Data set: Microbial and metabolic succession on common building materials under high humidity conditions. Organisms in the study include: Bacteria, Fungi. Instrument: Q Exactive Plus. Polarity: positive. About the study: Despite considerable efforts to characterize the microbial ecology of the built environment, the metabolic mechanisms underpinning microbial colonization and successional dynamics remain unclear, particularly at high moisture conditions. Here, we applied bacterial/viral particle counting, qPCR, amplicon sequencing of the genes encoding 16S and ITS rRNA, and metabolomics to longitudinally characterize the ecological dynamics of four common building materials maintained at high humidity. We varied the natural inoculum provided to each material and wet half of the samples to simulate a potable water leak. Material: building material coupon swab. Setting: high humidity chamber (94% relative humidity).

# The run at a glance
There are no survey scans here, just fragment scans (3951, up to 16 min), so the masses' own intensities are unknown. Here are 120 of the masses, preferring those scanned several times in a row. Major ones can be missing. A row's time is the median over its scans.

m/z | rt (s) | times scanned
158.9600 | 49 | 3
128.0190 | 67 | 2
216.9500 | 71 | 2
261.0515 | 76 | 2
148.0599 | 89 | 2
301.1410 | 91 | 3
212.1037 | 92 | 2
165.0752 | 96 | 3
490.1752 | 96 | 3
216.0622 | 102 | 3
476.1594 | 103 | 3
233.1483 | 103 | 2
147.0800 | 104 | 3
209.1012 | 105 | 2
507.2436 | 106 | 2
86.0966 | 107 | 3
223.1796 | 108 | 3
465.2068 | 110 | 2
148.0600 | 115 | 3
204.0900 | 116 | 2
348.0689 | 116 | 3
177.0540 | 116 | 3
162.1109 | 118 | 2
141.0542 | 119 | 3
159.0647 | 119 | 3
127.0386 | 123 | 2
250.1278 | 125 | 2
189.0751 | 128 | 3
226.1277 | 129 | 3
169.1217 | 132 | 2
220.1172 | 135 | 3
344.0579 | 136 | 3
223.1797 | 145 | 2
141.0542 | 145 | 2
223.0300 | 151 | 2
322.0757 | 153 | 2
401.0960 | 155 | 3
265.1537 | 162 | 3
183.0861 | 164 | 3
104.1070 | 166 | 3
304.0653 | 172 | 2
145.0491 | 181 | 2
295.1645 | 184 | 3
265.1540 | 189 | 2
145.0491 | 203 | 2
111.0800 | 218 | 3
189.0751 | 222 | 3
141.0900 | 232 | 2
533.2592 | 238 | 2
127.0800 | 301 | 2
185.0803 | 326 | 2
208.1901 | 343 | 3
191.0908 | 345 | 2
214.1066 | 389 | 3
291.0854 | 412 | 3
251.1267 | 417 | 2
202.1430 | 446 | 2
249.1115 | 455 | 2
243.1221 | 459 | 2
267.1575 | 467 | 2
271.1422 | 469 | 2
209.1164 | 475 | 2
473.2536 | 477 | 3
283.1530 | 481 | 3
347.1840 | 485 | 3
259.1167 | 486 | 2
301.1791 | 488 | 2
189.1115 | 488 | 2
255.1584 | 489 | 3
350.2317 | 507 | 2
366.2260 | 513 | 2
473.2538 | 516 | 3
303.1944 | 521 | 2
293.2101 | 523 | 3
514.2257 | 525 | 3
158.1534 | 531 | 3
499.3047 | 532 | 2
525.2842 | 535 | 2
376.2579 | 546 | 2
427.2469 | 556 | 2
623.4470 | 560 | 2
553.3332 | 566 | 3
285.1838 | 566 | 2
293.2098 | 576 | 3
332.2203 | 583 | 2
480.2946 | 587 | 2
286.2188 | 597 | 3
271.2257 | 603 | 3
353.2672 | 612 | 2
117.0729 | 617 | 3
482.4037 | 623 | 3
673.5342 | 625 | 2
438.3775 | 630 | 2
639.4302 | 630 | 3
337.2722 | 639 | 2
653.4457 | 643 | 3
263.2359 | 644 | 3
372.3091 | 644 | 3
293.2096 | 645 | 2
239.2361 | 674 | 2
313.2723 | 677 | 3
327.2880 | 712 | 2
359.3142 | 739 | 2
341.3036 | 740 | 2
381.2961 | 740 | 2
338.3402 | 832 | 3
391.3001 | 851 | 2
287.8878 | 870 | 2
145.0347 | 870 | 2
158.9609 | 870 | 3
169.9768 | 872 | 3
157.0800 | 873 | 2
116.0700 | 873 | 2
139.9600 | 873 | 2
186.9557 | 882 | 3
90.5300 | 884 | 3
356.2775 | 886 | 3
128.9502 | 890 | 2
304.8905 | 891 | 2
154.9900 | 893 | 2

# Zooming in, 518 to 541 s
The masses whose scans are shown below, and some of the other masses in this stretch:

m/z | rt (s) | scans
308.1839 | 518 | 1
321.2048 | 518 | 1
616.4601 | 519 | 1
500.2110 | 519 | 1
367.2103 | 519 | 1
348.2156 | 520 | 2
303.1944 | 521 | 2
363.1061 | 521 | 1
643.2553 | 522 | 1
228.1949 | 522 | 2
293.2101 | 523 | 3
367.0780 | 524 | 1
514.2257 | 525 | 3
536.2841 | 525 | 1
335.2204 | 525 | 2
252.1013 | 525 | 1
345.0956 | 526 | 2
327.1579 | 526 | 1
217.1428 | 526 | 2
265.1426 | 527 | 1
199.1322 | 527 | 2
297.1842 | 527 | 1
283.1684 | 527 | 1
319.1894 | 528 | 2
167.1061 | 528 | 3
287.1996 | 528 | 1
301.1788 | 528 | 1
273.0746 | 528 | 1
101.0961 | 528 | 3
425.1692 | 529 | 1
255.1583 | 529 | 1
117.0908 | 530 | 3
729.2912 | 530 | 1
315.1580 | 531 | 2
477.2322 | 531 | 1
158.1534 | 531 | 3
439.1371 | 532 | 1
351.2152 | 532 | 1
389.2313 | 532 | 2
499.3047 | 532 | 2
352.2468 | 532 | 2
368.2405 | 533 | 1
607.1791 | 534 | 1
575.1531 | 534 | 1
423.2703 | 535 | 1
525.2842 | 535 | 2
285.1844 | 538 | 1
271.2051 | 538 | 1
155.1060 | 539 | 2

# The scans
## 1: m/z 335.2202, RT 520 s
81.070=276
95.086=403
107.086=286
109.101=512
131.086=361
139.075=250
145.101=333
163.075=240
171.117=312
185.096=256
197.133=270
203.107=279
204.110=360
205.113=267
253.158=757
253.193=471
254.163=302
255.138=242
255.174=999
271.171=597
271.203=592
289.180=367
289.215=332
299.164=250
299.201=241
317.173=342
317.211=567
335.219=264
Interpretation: Likely formula C20H30O4 ([M+H]+, ion C20H31O4+).
Assigned peaks:
  81.070 C6H9+
  95.086 C7H11+
  107.086 C8H11+
  109.101 C8H13+
  131.086 C10H11+
  139.075 C8H11O2+
  145.101 C11H13+
  163.075 C10H11O2+
  171.117 C13H15+
  203.107 C13H15O2+
  253.158 C18H21O+
  255.138 C17H19O2+
  255.174 C18H23O+
  289.180 C18H25O3+
  289.215 C19H29O2+
  299.201 C20H27O2+
  317.211 C20H29O3+
  335.219 C20H31O4+ (precursor)

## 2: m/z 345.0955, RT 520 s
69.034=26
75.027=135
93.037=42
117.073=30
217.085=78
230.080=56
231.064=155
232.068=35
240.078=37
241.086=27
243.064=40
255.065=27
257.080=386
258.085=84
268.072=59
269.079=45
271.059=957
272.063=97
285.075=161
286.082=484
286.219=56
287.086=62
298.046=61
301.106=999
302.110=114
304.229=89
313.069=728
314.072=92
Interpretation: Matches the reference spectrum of Trypacidin. Formula C18H16O7, ion [M+H]+, structure COC(=O)C1=CC(=O)C=C(OC)C12Oc1cc(C)cc(OC)c1C2=O. Compound class: Benzofurans.
Assigned peaks:
  241.086 C15H13O3+
  243.064 C14H11O4+
  255.065 C15H11O4+
  257.080 C15H13O4+
  271.059 C15H11O5+
  285.075 C16H13O5+
  286.082 C16H14O5+•
  301.106 C17H17O5+
  313.069 C17H13O6+

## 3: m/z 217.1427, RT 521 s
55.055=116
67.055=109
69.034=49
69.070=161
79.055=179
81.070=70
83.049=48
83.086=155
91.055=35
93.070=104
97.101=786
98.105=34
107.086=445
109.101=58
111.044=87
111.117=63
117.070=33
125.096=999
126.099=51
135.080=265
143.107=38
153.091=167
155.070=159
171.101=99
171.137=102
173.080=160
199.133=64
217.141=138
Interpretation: [M+H]+ of C11H20O4; best candidate, uncertain: azelaic acid monoethyl ester, CCOC(=O)CCCCCCCC(=O)O.
Possible structures for C11H20O4 [M+H]+ (probability):
  azelaic acid monoethyl ester, CCOC(=O)CCCCCCCC(=O)O: 0.53
  Undecanedioic acid, O=C(O)CCCCCCCCCC(=O)O: 0.03
  not listed: 0.44
Assigned peaks:
  55.055 C4H7+
  67.055 C5H7+
  69.034 C4H5O+
  69.070 C5H9+
  79.055 C6H7+
  81.070 C6H9+
  83.049 C5H7O+
  83.086 C6H11+
  93.070 C7H9+
  97.101 C7H13+
  107.086 C8H11+
  109.101 C8H13+
  111.044 C6H7O2+
  111.117 C8H15+
  125.096 C8H13O+
  135.080 C9H11O+
  153.091 C9H13O2+
  155.070 C8H11O3+
  171.101 C9H15O3+
  171.137 C10H19O2+
  173.080 C8H13O4+
  199.133 C11H19O3+
  217.141 C11H21O4+ (precursor)

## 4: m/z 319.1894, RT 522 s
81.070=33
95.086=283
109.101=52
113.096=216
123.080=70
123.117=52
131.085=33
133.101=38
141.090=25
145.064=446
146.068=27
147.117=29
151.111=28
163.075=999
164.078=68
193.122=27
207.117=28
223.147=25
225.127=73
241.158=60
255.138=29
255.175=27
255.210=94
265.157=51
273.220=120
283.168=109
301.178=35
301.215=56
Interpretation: Ion formula C19H27O4+; adduct and structure open.
Assigned peaks:
  95.086 C7H11+
  109.101 C8H13+
  113.096 C7H13O+
  123.080 C8H11O+
  123.117 C9H15+
  145.064 C10H9O+
  163.075 C10H11O2+
  225.127 C16H17O+
  241.158 C17H21O+
  283.168 C19H23O2+

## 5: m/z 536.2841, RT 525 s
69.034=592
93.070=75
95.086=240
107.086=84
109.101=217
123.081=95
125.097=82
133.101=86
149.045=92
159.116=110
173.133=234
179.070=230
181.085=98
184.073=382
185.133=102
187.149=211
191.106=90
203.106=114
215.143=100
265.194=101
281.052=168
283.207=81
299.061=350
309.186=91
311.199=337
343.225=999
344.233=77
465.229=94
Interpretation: Small ions: 173.133 C13H17+, 159.116 C12H15+, 133.101 C10H13+, 125.097 C8H13O+, 123.081 C8H11O+, 109.101 C8H13+, 107.086 C8H11+, 95.086 C7H11+, 93.070 C7H9+, 69.034 C4H5O+. Formula: undetermined. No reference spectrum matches.

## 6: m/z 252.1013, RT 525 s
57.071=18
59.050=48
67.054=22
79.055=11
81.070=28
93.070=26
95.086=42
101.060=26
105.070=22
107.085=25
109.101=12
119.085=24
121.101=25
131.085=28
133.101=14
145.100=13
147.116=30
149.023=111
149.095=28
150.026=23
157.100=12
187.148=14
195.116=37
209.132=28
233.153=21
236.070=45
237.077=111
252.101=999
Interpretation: Small ions: 131.085 C10H11+, 119.085 C9H11+, 109.101 C8H13+, 105.070 C8H9+, 101.060 C5H9O2+, 95.086 C7H11+, 93.070 C7H9+, 81.070 C6H9+, 79.055 C6H7+, 67.054 C5H7+, 59.050 C3H7O+. Formula: undetermined. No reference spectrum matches.

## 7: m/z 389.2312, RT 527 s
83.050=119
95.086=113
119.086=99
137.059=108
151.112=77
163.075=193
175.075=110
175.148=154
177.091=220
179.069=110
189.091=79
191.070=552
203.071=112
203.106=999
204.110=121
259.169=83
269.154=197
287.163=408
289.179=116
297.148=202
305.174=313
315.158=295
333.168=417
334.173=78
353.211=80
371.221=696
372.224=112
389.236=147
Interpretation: Ion formula C23H33O5+; adduct and structure open.
Assigned peaks:
  83.050 C5H7O+
  95.086 C7H11+
  119.086 C9H11+
  137.059 C8H9O2+
  151.112 C10H15O+
  163.075 C10H11O2+
  175.075 C11H11O2+
  175.148 C13H19+
  177.091 C11H13O2+
  179.069 C10H11O3+
  189.091 C12H13O2+
  191.070 C11H11O3+
  203.071 C12H11O3+
  203.106 C13H15O2+
  259.169 C17H23O2+
  269.154 C18H21O2+
  287.163 C18H23O3+
  289.179 C18H25O3+
  305.174 C18H25O4+
  315.158 C19H23O4+
  333.168 C19H25O5+
  353.211 C23H29O3+
  371.221 C23H31O4+
  389.236 C23H33O5+ (precursor)

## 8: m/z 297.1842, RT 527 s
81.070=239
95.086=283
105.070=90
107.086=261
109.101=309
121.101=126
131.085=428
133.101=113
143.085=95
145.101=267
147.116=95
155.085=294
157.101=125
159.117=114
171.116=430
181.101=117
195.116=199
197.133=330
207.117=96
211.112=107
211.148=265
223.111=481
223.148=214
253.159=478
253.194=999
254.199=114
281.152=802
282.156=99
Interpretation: Ion formula probably C20H25O2+.
Assigned peaks:
  81.070 C6H9+
  95.086 C7H11+
  105.070 C8H9+
  107.086 C8H11+
  109.101 C8H13+
  121.101 C9H13+
  131.085 C10H11+
  133.101 C10H13+
  143.085 C11H11+
  145.101 C11H13+
  147.116 C11H15+
  155.085 C12H11+
  157.101 C12H13+
  159.117 C12H15+
  171.116 C13H15+
  181.101 C14H13+
  195.116 C15H15+
  197.133 C15H17+
  207.117 C16H15+
  211.112 C15H15O+
  211.148 C16H19+
  223.111 C16H15O+
  223.148 C17H19+
  253.159 C18H21O+
  253.194 C19H25+

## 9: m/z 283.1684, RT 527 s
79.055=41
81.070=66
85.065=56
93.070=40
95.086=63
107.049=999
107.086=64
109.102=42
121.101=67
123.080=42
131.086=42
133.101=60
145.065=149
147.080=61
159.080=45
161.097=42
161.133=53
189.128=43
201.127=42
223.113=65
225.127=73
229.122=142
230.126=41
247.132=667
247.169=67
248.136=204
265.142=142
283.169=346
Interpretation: Ion formula probably C19H23O2+. May be an in-source fragment.
Assigned peaks:
  79.055 C6H7+
  81.070 C6H9+
  85.065 C5H9O+
  93.070 C7H9+
  95.086 C7H11+
  107.049 C7H7O+
  107.086 C8H11+
  109.102 C8H13+
  121.101 C9H13+
  123.080 C8H11O+
  131.086 C10H11+
  133.101 C10H13+
  145.065 C10H9O+
  147.080 C10H11O+
  159.080 C11H11O+
  161.097 C11H13O+
  161.133 C12H17+
  189.128 C13H17O+
  201.127 C14H17O+
  225.127 C16H17O+
  229.122 C15H17O2+
  283.169 C19H23O2+ (precursor)

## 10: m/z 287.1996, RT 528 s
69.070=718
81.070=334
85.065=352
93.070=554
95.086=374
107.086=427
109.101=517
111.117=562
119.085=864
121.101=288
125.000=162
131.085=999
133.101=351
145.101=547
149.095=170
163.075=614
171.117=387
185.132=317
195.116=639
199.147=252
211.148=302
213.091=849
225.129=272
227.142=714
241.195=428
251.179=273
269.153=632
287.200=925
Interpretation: Likely formula C19H26O2 ([M+H]+, ion C19H27O2+).
Assigned peaks:
  69.070 C5H9+
  81.070 C6H9+
  85.065 C5H9O+
  93.070 C7H9+
  95.086 C7H11+
  107.086 C8H11+
  109.101 C8H13+
  111.117 C8H15+
  119.085 C9H11+
  121.101 C9H13+
  131.085 C10H11+
  133.101 C10H13+
  145.101 C11H13+
  149.095 C10H13O+
  163.075 C10H11O2+
  171.117 C13H15+
  185.132 C14H17+
  211.148 C16H19+
  227.142 C16H19O+
  241.195 C18H25+
  251.179 C19H23+
  287.200 C19H27O2+ (precursor)

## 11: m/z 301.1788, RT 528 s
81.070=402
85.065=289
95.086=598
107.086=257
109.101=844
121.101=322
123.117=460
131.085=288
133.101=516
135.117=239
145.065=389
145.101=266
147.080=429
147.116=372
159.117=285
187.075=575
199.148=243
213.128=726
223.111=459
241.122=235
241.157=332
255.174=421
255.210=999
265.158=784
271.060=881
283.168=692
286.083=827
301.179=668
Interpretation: Ion formula C19H25O3+; adduct and structure open. A better scan would help confirm this.
Assigned peaks:
  81.070 C6H9+
  85.065 C5H9O+
  95.086 C7H11+
  107.086 C8H11+
  109.101 C8H13+
  121.101 C9H13+
  123.117 C9H15+
  131.085 C10H11+
  133.101 C10H13+
  135.117 C10H15+
  145.065 C10H9O+
  145.101 C11H13+
  147.080 C10H11O+
  147.116 C11H15+
  159.117 C12H15+
  187.075 C12H11O2+
  199.148 C15H19+
  213.128 C15H17O+
  223.111 C16H15O+
  241.122 C16H17O2+
  255.174 C18H23O+
  265.158 C19H21O+
  283.168 C19H23O2+
  301.179 C19H25O3+ (precursor)

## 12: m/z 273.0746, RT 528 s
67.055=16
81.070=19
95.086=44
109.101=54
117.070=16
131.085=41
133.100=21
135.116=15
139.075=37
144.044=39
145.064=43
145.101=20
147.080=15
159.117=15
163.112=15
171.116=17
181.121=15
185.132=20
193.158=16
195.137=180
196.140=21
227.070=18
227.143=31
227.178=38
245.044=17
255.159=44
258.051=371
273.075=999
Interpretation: Likely formula C15H12O5 ([M+H]+, ion C15H13O5+).

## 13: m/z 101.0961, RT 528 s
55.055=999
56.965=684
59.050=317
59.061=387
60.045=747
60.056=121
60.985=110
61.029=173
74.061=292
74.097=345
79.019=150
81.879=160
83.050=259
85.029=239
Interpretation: Ion formula probably C6H13O+. Much of the strong signal is not assigned to this ion.

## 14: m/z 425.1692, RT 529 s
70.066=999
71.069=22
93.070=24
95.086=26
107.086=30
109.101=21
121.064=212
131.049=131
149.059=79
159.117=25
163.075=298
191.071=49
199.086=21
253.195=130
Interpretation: Ion formula probably C23H25N2O6+.
Assigned peaks:
  70.066 C4H8N+
  121.064 C8H9O+
  131.049 C9H7O+
  149.059 C9H9O2+
  163.075 C10H11O2+
  191.071 C11H11O3+

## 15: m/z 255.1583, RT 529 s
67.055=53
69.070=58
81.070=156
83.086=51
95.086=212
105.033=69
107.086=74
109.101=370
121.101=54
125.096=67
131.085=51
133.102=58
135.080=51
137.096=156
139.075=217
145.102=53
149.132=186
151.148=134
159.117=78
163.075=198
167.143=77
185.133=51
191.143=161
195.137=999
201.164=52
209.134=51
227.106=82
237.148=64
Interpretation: Ion formula C14H23O4+; adduct and structure open.
Assigned peaks:
  67.055 C5H7+
  69.070 C5H9+
  81.070 C6H9+
  83.086 C6H11+
  95.086 C7H11+
  105.033 C7H5O+
  107.086 C8H11+
  109.101 C8H13+
  121.101 C9H13+
  125.096 C8H13O+
  131.085 C10H11+
  133.102 C10H13+
  135.080 C9H11O+
  137.096 C9H13O+
  139.075 C8H11O2+
  145.102 C11H13+
  149.132 C11H17+
  151.148 C11H19+
  159.117 C12H15+
  167.143 C11H19O+
  191.143 C13H19O+
  195.137 C12H19O2+
  237.148 C14H21O3+

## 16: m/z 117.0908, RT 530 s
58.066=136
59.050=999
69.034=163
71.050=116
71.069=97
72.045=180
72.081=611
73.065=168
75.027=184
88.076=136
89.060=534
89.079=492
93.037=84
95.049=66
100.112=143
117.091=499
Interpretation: Ion formula probably C6H13O2+.
Assigned peaks:
  59.050 C3H7O+
  69.034 C4H5O+
  71.050 C4H7O+
  73.065 C4H9O+
  89.060 C4H9O2+
  117.091 C6H13O2+ (precursor)

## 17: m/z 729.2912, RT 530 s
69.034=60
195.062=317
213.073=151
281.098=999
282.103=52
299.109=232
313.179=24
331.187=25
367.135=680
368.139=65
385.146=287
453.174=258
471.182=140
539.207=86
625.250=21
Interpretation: Likely formula C32H50O17 ([M+Na]+, ion C32H50NaO17+). Likely class: Carboxylic acids and derivatives.
Possible structures for C32H50O17 [M+Na]+ (probability):
  CC(O)CC(=O)OC(C)CC(=O)OC(C)CC(=O)OC(C)CC(=O)OC(C)CC(=O)OC(C)CC(=O)OC(C)CC(=O)OC(C)CC(=O)O (in silico): 0.23
  not listed: 0.77
Assigned peaks:
  69.034 C4H5O+
  195.062 C8H12NaO4+
  213.073 C8H14NaO5+
  281.098 C12H18NaO6+
  299.109 C12H20NaO7+
  367.135 C16H24NaO8+
  385.146 C16H26NaO9+
  471.182 C20H32NaO11+
  539.207 C24H36NaO12+

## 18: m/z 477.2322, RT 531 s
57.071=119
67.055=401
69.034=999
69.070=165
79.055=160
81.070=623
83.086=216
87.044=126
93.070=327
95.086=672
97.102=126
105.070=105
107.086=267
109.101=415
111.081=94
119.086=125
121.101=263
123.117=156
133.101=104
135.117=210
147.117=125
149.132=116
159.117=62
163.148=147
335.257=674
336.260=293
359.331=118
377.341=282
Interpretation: Formula candidates: C22H37O11+ 0.79. If right, neutral C22H36O11, [M+H]+. Under C22H37O11+: assigned product ions: 163.148 C12H19+, 159.117 C12H15+, 149.132 C11H17+, 147.117 C11H15+, 135.117 C10H15+, 133.101 C10H13+, 123.117 C9H15+, 121.101 C9H13+, 119.086 C9H11+, 111.081 C7H11O+, 109.101 C8H13+, 107.086 C8H11+, 105.070 C8H9+, 97.102 C7H13+, 95.086 C7H11+, 93.070 C7H9+, 87.044 C4H7O2+, 83.086 C6H11+, 81.070 C6H9+, 79.055 C6H7+, 69.070 C5H9+, 69.034 C4H5O+, 67.055 C5H7+, 57.071 C4H9+. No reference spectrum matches.

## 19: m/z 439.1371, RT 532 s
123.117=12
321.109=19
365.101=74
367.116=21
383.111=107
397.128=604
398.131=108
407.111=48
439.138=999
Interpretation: [M+H]+ of C24H22O8; a weak lead is COc1cc2oc(=O)cc(OC)c2c(C)c1-c1c(OC)cc(C)c2c(OC)cc(=O)oc12 or something close to it. Likely class: Coumarins and derivatives.
Assigned peaks:
  365.101 C21H17O6+
  383.111 C21H19O7+
  397.128 C22H21O7+
  407.111 C23H19O7+
  439.138 C24H23O8+ (precursor)

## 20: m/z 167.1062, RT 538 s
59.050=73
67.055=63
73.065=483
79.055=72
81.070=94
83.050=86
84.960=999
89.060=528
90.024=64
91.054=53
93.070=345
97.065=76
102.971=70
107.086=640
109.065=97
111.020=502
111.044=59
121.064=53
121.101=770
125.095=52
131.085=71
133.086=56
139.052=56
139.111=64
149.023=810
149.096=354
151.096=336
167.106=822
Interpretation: Likely formula C10H14O2 ([M+H]+, ion C10H15O2+).
Possible structures for C10H14O2 [M+H]+ (probability):
  C=C(C)C1CC(=O)C2(C)OC2C1: 0.35
  Nepetalactone, CC1=COC(=O)C2C(C)CCC12: 0.11
  Wine lactone, CC1=CC2OC(=O)C(C)C2CC1: 0.07
  not listed: 0.47
Assigned peaks:
  59.050 C3H7O+
  67.055 C5H7+
  73.065 C4H9O+
  79.055 C6H7+
  81.070 C6H9+
  83.050 C5H7O+
  91.054 C7H7+
  93.070 C7H9+
  97.065 C6H9O+
  107.086 C8H11+
  109.065 C7H9O+
  111.044 C6H7O2+
  121.064 C8H9O+
  121.101 C9H13+
  125.095 C8H13O+
  131.085 C10H11+
  139.111 C9H15O+
  149.096 C10H13O+
  167.106 C10H15O2+ (precursor)

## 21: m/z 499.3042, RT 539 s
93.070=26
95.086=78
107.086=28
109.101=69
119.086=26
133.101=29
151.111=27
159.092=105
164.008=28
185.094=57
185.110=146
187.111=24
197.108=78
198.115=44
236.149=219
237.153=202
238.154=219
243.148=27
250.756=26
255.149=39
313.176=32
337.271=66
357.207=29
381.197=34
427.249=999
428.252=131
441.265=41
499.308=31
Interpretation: Ion formula probably C30H43O6+. The call may need more than this one scan.

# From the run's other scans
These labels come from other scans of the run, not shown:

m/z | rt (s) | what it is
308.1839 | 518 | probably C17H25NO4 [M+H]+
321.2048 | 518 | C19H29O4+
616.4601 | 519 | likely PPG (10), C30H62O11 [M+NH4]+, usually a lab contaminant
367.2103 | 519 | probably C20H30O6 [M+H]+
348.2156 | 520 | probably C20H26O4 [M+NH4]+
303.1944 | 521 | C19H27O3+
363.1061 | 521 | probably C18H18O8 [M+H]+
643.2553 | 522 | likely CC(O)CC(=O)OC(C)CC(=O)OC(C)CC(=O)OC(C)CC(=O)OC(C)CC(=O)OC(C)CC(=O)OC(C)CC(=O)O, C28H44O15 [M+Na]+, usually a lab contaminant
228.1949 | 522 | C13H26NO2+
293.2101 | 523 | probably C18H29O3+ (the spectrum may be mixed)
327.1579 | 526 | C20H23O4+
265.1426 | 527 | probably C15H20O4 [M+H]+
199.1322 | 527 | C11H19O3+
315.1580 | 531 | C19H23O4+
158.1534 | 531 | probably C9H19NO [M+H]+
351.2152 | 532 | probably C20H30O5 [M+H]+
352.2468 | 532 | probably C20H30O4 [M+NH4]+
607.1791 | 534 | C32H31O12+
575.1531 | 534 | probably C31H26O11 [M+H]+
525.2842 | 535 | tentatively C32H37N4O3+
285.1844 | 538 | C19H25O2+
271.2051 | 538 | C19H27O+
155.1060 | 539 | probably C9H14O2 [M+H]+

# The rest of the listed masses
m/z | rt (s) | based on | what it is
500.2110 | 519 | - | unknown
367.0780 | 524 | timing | probably [M+Na]+ of the molecule that gives 345.0956 (putatively Trypacidin)
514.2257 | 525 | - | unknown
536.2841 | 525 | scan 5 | unknown
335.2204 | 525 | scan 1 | probably C20H30O4 [M+H]+
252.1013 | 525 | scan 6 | unknown
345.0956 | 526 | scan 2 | putatively Trypacidin, C18H16O7 [M+H]+
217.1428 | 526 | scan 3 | tentatively azelaic acid monoethyl ester, C11H20O4 [M+H]+
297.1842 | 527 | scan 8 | tentatively C20H25O2+
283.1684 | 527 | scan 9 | tentatively C19H23O2+
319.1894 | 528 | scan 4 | C19H27O4+
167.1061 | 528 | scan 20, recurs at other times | probably C10H14O2 [M+H]+ (perhaps background, or a peak's tail)
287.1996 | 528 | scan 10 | probably C19H26O2 [M+H]+
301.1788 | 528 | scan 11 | probably C19H25O3+
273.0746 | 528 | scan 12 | probably C15H12O5 [M+H]+
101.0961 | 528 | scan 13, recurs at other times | tentatively C6H13O+ (the spectrum may be mixed) (perhaps background, or a peak's tail)
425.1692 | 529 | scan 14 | tentatively C23H25N2O6+
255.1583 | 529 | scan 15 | C14H23O4+
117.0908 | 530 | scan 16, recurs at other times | tentatively C6H13O2+ (perhaps background, or a peak's tail)
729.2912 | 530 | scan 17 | probably C32H50O17 [M+Na]+
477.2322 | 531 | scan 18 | unknown
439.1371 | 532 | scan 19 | tentatively COc1cc2oc(=O)cc(OC)c2c(C)c1-c1c(OC)cc(C)c2c(OC)cc(=O)oc12 or an isomer, C24H22O8 [M+H]+
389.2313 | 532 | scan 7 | C23H33O5+
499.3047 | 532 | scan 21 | tentatively C30H43O6+
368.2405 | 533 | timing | probably [M+NH4]+ of the molecule that gives 351.2152 (C20H30O5)
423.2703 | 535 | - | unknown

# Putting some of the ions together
- At 526 s, 2 masses probably come from one molecule, putatively Trypacidin (C18H16O7): 345.0956 [M+H]+ and 367.0780 [M+Na]+.
- At 532 s, 2 masses probably come from one molecule, C20H30O5: 351.2152 [M+H]+ and 368.2405 [M+NH4]+.